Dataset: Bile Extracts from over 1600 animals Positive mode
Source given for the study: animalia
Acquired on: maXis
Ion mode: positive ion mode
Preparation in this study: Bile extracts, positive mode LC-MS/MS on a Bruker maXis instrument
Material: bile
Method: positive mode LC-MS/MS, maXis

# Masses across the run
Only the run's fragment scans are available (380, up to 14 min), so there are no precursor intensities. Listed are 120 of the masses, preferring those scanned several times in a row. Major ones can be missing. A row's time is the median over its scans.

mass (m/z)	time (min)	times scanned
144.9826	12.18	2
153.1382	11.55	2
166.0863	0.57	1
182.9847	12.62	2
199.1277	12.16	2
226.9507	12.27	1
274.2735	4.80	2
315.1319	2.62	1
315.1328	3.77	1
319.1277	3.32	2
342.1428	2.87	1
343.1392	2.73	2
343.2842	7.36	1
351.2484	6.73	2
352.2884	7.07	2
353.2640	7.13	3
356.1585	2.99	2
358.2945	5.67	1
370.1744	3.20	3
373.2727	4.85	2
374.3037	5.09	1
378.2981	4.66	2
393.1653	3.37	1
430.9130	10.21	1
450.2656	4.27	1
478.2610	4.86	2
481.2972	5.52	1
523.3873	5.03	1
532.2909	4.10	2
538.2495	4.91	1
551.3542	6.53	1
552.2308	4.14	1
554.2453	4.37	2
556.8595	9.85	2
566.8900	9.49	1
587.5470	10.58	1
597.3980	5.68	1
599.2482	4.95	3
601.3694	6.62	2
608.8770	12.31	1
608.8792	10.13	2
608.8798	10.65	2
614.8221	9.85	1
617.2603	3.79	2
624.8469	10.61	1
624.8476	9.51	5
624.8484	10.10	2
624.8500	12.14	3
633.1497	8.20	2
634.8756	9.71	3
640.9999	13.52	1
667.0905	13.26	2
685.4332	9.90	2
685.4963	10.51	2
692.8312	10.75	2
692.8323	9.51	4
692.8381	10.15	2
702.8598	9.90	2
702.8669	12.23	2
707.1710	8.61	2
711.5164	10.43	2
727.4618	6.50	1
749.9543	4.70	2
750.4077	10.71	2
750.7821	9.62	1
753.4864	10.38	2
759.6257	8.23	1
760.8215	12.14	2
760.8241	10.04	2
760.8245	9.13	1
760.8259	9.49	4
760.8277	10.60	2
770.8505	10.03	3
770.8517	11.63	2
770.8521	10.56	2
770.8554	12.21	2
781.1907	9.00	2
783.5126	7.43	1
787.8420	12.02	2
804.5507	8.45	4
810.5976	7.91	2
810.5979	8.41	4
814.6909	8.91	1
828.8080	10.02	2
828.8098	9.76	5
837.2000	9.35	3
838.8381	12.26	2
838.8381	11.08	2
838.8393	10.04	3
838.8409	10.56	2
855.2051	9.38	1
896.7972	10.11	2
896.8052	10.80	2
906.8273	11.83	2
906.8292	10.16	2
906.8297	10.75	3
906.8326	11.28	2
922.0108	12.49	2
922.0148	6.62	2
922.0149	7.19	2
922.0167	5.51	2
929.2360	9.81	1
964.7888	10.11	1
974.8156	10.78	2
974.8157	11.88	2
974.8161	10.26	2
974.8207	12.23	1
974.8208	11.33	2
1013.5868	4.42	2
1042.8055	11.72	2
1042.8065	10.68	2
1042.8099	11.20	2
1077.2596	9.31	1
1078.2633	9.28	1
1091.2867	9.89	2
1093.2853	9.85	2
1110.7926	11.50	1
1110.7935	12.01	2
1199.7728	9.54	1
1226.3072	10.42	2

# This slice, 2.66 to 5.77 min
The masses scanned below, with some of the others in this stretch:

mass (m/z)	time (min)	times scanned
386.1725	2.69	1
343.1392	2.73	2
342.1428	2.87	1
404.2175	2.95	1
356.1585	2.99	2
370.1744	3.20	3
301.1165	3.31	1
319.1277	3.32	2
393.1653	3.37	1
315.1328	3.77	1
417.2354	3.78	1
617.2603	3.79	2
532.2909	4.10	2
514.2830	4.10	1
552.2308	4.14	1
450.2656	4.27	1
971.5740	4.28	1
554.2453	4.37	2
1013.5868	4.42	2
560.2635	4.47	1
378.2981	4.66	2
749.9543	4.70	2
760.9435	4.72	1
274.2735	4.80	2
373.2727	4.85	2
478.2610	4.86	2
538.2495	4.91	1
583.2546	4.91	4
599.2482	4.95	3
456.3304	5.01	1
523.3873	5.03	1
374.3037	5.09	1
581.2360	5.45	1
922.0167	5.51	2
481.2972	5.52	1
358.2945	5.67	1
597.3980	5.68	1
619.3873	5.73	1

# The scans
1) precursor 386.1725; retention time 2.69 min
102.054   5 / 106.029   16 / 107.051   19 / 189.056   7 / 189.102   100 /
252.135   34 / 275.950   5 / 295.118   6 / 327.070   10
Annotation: Low-mass fragments fit 102.054 C4H8NO2+. Candidate ion formulas, none certain: C18H29NO6P+, score 0.14.

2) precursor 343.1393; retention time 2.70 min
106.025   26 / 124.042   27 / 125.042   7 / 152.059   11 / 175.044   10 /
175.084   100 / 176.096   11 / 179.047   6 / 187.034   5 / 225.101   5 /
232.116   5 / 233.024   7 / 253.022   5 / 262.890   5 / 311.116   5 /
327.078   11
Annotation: Tentatively 2,5-bis(pyridine-3-carbonylamino)pentanoic acid, O=C(NCCCC(NC(=O)c1cccnc1)C(=O)O)c1cccnc1 (C17H18N4O4, [M+H]+). A better scan would help confirm this.
Fragment ions:
  311.116 C16H15N4O3+ (loss of CH4O)
  225.101 C14H13N2O+
Structure candidates for C17H18N4O4 [M+H]+, most likely first:
  64% 2,5-bis(pyridine-3-carbonylamino)pentanoic acid, O=C(NCCCC(NC(=O)c1cccnc1)C(=O)O)c1cccnc1
  36% other

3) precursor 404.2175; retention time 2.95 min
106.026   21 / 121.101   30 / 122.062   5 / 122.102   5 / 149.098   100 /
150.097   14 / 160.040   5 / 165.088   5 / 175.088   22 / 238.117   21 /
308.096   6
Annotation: Tentative composition C19H31N3NaO5+. This ion alone may not settle the call.

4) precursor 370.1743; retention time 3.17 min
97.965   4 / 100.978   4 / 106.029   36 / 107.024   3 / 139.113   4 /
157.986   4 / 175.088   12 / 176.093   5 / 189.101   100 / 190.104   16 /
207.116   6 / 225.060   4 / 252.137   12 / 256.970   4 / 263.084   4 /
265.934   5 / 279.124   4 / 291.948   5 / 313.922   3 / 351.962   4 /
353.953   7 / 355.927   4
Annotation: Ion C20H24N3O4+, likely [M+H]+ of C20H23N3O4; structure open.
Fragment ions:
  252.137 C17H18NO+
  207.116 C16H15+
  189.101 C11H13N2O+
  175.088 C10H11N2O+
  106.029 C6H4NO+

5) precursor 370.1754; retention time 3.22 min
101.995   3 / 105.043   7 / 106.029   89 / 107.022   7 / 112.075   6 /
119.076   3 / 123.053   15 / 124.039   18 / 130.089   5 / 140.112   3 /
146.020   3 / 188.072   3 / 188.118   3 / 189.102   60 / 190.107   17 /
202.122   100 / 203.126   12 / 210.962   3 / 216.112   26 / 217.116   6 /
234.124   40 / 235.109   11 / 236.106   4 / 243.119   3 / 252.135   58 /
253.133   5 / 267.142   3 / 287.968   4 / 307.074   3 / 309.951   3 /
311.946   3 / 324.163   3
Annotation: Ion C20H24N3O4+, likely [M+H]+ of C20H23N3O4; structure open.
Fragment ions:
  253.133 C16H17N2O+
  234.124 C12H16N3O2+
  216.112 C12H14N3O+
  202.122 C13H16NO+
  189.102 C11H13N2O+
  124.039 C6H6NO2+
  112.075 C6H10NO+
  106.029 C6H4NO+
  105.043 C6H5N2+

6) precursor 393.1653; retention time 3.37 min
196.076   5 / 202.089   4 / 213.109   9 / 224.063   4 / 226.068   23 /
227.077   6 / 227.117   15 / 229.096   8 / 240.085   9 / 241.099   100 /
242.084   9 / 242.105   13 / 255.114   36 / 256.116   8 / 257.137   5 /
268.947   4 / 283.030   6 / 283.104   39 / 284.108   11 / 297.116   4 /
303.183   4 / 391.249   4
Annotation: Tentative composition C19H25N2O7+. This ion alone may not settle the call.

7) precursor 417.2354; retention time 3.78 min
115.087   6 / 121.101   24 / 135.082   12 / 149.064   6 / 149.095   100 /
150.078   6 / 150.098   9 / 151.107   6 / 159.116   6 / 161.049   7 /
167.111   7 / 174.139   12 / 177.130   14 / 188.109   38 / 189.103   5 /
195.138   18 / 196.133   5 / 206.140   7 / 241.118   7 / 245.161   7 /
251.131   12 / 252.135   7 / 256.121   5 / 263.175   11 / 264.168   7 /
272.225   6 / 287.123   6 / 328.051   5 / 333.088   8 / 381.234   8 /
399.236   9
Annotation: Low-mass fragments fit 121.101 C9H13+, 115.087 C5H11N2O+.

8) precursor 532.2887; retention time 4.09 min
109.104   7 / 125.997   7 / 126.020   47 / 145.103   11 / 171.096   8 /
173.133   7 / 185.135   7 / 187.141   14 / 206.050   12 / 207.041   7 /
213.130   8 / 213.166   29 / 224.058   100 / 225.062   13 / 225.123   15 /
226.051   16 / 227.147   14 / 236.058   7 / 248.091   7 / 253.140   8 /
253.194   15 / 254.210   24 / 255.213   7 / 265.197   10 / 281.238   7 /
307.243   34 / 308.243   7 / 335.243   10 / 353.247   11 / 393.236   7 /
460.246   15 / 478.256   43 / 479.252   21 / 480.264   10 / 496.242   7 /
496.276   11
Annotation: Tentative composition C26H46NO8S+. Likely class: Steroids and steroid derivatives.
Fragment ions:
  496.276 C26H42NO6S+ (loss of 2 H2O)
  480.264 C22H42NO8S+ (loss of C4H4)
  335.243 C17H35O6+
  254.210 C15H28NO2+
  253.194 C19H25+
  248.091 C13H14NO4+
  236.058 C8H14NO5S+
  227.147 C13H23OS+
  224.058 C7H14NO5S+
  213.166 C13H25S+
  213.130 C12H21OS+
  206.050 C7H12NO4S+
  185.135 C11H21S+
  173.133 C13H17+
  145.103 C8H17S+
  126.020 C5H4NO3+
Structure candidates for C26H45NO8S [M+H]+, most likely first:
  7% CC(CCC(=O)NCCS(=O)(=O)O)C1CCC2(O)C3C(O)CC4CC(O)CC(O)C4(C)C3CCC12C
  4% CCC12CCC(O)CC1C(O)C(O)C1C3CCC(C(C)CCC(=O)NCCS(=O)(=O)O)C3C(O)CC12
  89% other

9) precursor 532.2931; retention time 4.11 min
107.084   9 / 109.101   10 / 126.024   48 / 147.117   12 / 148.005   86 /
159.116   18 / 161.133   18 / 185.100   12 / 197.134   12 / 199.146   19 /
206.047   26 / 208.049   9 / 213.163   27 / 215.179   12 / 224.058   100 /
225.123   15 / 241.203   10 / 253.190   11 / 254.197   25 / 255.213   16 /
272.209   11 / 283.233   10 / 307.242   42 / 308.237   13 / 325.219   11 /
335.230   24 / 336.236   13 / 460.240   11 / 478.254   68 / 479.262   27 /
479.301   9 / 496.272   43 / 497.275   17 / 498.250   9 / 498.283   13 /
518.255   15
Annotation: Ion C26H46NO8S+, likely [M+H]+ of C26H45NO8S; structure open. Likely class: Steroids and steroid derivatives.
Fragment ions:
  498.250 C25H40NO7S+
  496.272 C26H42NO6S+ (loss of 2 H2O)
  460.240 C22H38NO7S+ (loss of C4H8O)
  308.237 C19H34NS+
  255.213 C16H31S+
  224.058 C7H14NO5S+
  215.179 C16H23+
  213.163 C16H21+
  206.047 C7H12NO4S+
  199.146 C15H19+
  197.134 C12H21S+
  185.100 C10H17OS+
  161.133 C12H17+
  159.116 C12H15+
  148.005 C4H6NO3S+
  147.117 C11H15+
  109.101 C8H13+
Structure candidates for C26H45NO8S [M+H]+, most likely first:
  10% CC(CC(O)C(=O)NCCS(=O)(=O)O)C1CC(O)C2C3C(O)CC4CC(O)CCC4(C)C3CCC12C
  7% CC(CC(O)C(=O)NCCS(=O)(=O)O)C1C(O)CC2C3C(O)CC4CC(O)CCC4(C)C3CCC21C (in silico)
  83% other

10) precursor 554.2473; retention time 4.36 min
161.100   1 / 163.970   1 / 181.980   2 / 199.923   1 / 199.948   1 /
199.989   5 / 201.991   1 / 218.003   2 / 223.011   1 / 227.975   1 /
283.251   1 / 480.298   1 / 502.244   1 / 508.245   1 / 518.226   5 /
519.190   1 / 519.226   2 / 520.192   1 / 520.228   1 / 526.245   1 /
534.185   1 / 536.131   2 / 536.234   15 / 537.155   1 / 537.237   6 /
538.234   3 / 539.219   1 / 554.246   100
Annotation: Tentative composition C29H36N3O8+. A better scan would help confirm this.
Fragment ions:
  554.246 C29H36N3O8+ (precursor)
  536.234 C29H34N3O7+ (loss of H2O)
  518.226 C29H32N3O6+ (loss of 2 H2O)
  508.245 C28H34N3O6+ (loss of CH2O2)
  218.003 C5H4N3O7+

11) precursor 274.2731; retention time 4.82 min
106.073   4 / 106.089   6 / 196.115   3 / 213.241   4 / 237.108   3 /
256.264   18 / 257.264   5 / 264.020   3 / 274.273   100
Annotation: Tentative composition C16H36NO2+.

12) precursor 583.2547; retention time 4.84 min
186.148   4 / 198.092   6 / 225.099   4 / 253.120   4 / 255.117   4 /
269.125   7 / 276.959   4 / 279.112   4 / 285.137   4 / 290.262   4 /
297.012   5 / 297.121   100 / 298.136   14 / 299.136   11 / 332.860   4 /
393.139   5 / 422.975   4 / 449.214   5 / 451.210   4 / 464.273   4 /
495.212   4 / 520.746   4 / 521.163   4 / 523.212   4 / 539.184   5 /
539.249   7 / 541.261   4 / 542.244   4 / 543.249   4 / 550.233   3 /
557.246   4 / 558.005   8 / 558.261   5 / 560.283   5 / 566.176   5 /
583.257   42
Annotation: Tentative composition C33H35N4O6+.
Fragment ions:
  583.257 C33H35N4O6+ (precursor)
  464.273 C31H34N3O+
  298.136 C20H16N3+
  279.112 C17H15N2O2+
  269.125 C11H17N4O4+
  198.092 C13H12NO+

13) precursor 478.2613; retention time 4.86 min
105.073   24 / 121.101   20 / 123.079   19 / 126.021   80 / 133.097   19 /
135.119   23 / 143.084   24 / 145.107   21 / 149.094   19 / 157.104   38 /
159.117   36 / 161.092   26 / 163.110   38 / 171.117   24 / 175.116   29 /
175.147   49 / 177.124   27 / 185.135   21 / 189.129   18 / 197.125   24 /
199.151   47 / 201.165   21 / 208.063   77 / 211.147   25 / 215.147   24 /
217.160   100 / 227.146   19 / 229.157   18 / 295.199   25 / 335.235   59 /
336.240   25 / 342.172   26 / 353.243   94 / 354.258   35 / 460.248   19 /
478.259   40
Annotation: Ion C26H40NO5S+, likely [M+H]+ of C26H39NO5S; structure open. Likely class: Steroids and steroid derivatives.
Fragment ions:
  478.259 C26H40NO5S+ (precursor)
  460.248 C26H38NO4S+ (loss of H2O)
  335.235 C24H31O+
  229.157 C16H21O+
  227.146 C13H23OS+
  215.147 C12H23OS+
  211.147 C16H19+
  208.063 C7H14NO4S+
  201.165 C15H21+
  199.151 C12H23S+
  185.135 C11H21S+
  175.147 C13H19+
  175.116 C9H19OS+
  171.117 C13H15+
  163.110 C11H15O+
  159.117 C12H15+
  157.104 C9H17S+
  143.084 C11H11+
  126.021 C2H8NO3S+
  123.079 C8H11O+
  121.101 C9H13+
  105.073 C5H13S+
Structure candidates, most likely first:
  17% CC(CCC(=O)NCCS(=O)(=O)O)C1CCC2C3C=CC4=CC(=O)CCC4(C)C3CCC12C as [M+H]+ (in silico)
  6% CC(CCC(=O)NCCS(=O)(=O)O)C1CCC2C3C(O)CC4=CC(=O)CCC4(C)C3CCC12C as [M+H-H2O]+
  77% other

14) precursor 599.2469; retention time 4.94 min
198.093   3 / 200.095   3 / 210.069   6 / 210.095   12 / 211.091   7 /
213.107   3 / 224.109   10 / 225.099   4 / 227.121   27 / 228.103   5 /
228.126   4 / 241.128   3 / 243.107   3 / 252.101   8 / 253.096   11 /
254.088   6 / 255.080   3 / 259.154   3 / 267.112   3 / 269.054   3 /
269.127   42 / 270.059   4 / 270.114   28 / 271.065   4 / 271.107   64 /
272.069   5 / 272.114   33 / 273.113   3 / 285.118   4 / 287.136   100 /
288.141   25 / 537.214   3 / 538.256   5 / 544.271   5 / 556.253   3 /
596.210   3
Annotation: Ion C33H35N4O7+, likely [M+H]+ of C33H34N4O7; structure open.
Fragment ions:
  272.114 C12H18NO6+
  272.069 C18H10NO2+
  271.107 C15H15N2O3+
  271.065 C9H11N4O6+
  269.127 C16H17N2O2+
  253.096 C15H13N2O2+
  252.101 C16H14NO2+
  228.103 C14H14NO2+
  227.121 C7H19N2O6+
  224.109 C15H14NO+
  211.091 C6H15N2O6+
Structure candidates for C33H34N4O7 [M+H]+, most likely first:
  33% C=CC1=C(C)C(=Cc2[nH]c(C(=O)c3[nH]c(C=C4NC(=O)C(C)=C4C=C)c(C)c3CCC(=O)O)c(CCC(=O)O)c2C)NC1=O
  67% other

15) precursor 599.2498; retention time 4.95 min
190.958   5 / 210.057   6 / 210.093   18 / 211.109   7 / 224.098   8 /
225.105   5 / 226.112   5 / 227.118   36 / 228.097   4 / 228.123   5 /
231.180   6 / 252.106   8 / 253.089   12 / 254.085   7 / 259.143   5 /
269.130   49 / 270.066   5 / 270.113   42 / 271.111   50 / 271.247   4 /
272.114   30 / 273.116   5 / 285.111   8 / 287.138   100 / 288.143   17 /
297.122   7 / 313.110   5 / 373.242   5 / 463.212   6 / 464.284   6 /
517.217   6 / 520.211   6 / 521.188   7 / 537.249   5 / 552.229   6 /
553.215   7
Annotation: Tentative composition C33H35N4O7+. A better scan would help confirm this.
Fragment ions:
  537.249 C32H33N4O4+ (loss of CH2O3)
  517.217 C31H33O7+ (loss of C2H2N4)
  313.110 C19H13N4O+
  287.138 C16H19N2O3+
  272.114 C12H18NO6+
  271.111 C20H15O+
  270.113 C16H16NO3+
  259.143 C15H19N2O2+
  252.106 C9H18NO7+
  231.180 C10H23N4O2+
  228.097 C9H14N3O4+
  227.118 C14H15N2O+
  211.109 C10H15N2O3+
  210.093 C14H12NO+
Structure candidates for C33H34N4O7 [M+H]+, most likely first:
  21% C=CC1=C(C)C(=Cc2[nH]c(C(=O)c3[nH]c(C=C4NC(=O)C(C)=C4C=C)c(C)c3CCC(=O)O)c(CCC(=O)O)c2C)NC1=O
  79% other

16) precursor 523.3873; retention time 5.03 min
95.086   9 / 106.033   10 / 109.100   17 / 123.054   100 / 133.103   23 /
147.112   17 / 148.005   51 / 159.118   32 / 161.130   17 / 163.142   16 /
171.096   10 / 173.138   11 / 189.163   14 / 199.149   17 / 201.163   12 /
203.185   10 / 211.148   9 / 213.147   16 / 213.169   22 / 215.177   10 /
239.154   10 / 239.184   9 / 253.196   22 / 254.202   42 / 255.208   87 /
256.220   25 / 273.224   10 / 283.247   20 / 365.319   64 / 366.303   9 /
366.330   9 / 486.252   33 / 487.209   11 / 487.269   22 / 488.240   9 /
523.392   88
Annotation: Low-mass fragments fit 147.112 C6H15N2O2+, 95.086 C7H11+.

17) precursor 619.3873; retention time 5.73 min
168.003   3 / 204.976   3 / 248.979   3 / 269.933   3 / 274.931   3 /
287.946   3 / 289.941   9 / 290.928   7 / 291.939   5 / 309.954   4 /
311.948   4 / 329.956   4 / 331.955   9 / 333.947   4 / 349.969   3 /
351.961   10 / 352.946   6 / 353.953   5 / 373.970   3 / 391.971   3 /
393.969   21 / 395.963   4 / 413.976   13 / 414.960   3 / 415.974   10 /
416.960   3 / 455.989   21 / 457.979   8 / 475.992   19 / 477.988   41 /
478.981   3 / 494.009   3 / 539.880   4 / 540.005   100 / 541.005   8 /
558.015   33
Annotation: Composition C35H55O9+; not identified further. A better scan would help confirm this. Much of the strong signal is not assigned to this ion.

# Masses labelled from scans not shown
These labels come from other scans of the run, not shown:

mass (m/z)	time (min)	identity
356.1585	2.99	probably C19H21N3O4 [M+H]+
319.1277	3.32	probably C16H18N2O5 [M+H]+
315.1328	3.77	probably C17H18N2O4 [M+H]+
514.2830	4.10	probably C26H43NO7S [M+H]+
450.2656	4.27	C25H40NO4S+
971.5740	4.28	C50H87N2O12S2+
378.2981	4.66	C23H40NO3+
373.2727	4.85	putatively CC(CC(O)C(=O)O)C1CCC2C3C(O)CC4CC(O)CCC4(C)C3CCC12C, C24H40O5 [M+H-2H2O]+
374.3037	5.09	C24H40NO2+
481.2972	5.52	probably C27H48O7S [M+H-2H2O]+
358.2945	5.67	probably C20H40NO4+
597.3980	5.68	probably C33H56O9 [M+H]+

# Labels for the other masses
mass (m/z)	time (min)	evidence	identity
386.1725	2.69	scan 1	unassigned
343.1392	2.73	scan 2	tentatively 2,5-bis(pyridine-3-carbonylamino)pentanoic acid, C17H18N4O4 [M+H]+
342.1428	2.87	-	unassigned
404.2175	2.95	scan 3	tentatively C19H31N3NaO5+
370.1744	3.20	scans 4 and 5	probably C20H23N3O4 [M+H]+
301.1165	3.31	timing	probably [M+H-H2O]+ of the molecule that gives 319.1277 (C16H18N2O5)
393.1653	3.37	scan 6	tentatively C19H25N2O7+
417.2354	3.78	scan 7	unassigned
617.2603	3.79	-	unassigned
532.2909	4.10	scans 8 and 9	probably C26H45NO8S [M+H]+
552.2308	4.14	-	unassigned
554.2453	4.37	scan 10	tentatively C29H36N3O8+
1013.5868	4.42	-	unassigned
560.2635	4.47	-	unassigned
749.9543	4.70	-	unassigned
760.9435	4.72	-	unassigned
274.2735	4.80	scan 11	tentatively C16H36NO2+
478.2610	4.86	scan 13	probably C26H39NO5S [M+H]+
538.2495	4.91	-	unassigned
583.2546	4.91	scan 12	tentatively C33H35N4O6+
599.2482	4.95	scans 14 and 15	probably C33H34N4O7 [M+H]+
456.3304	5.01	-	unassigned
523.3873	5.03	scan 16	unassigned
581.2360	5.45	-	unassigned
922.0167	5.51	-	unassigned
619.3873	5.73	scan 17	probably C35H55O9+ (the spectrum may be mixed)

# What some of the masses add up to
- At 3.32 min, 2 masses probably come from one molecule, C16H18N2O5: 319.1277 [M+H]+ and 301.1165 [M+H-H2O]+.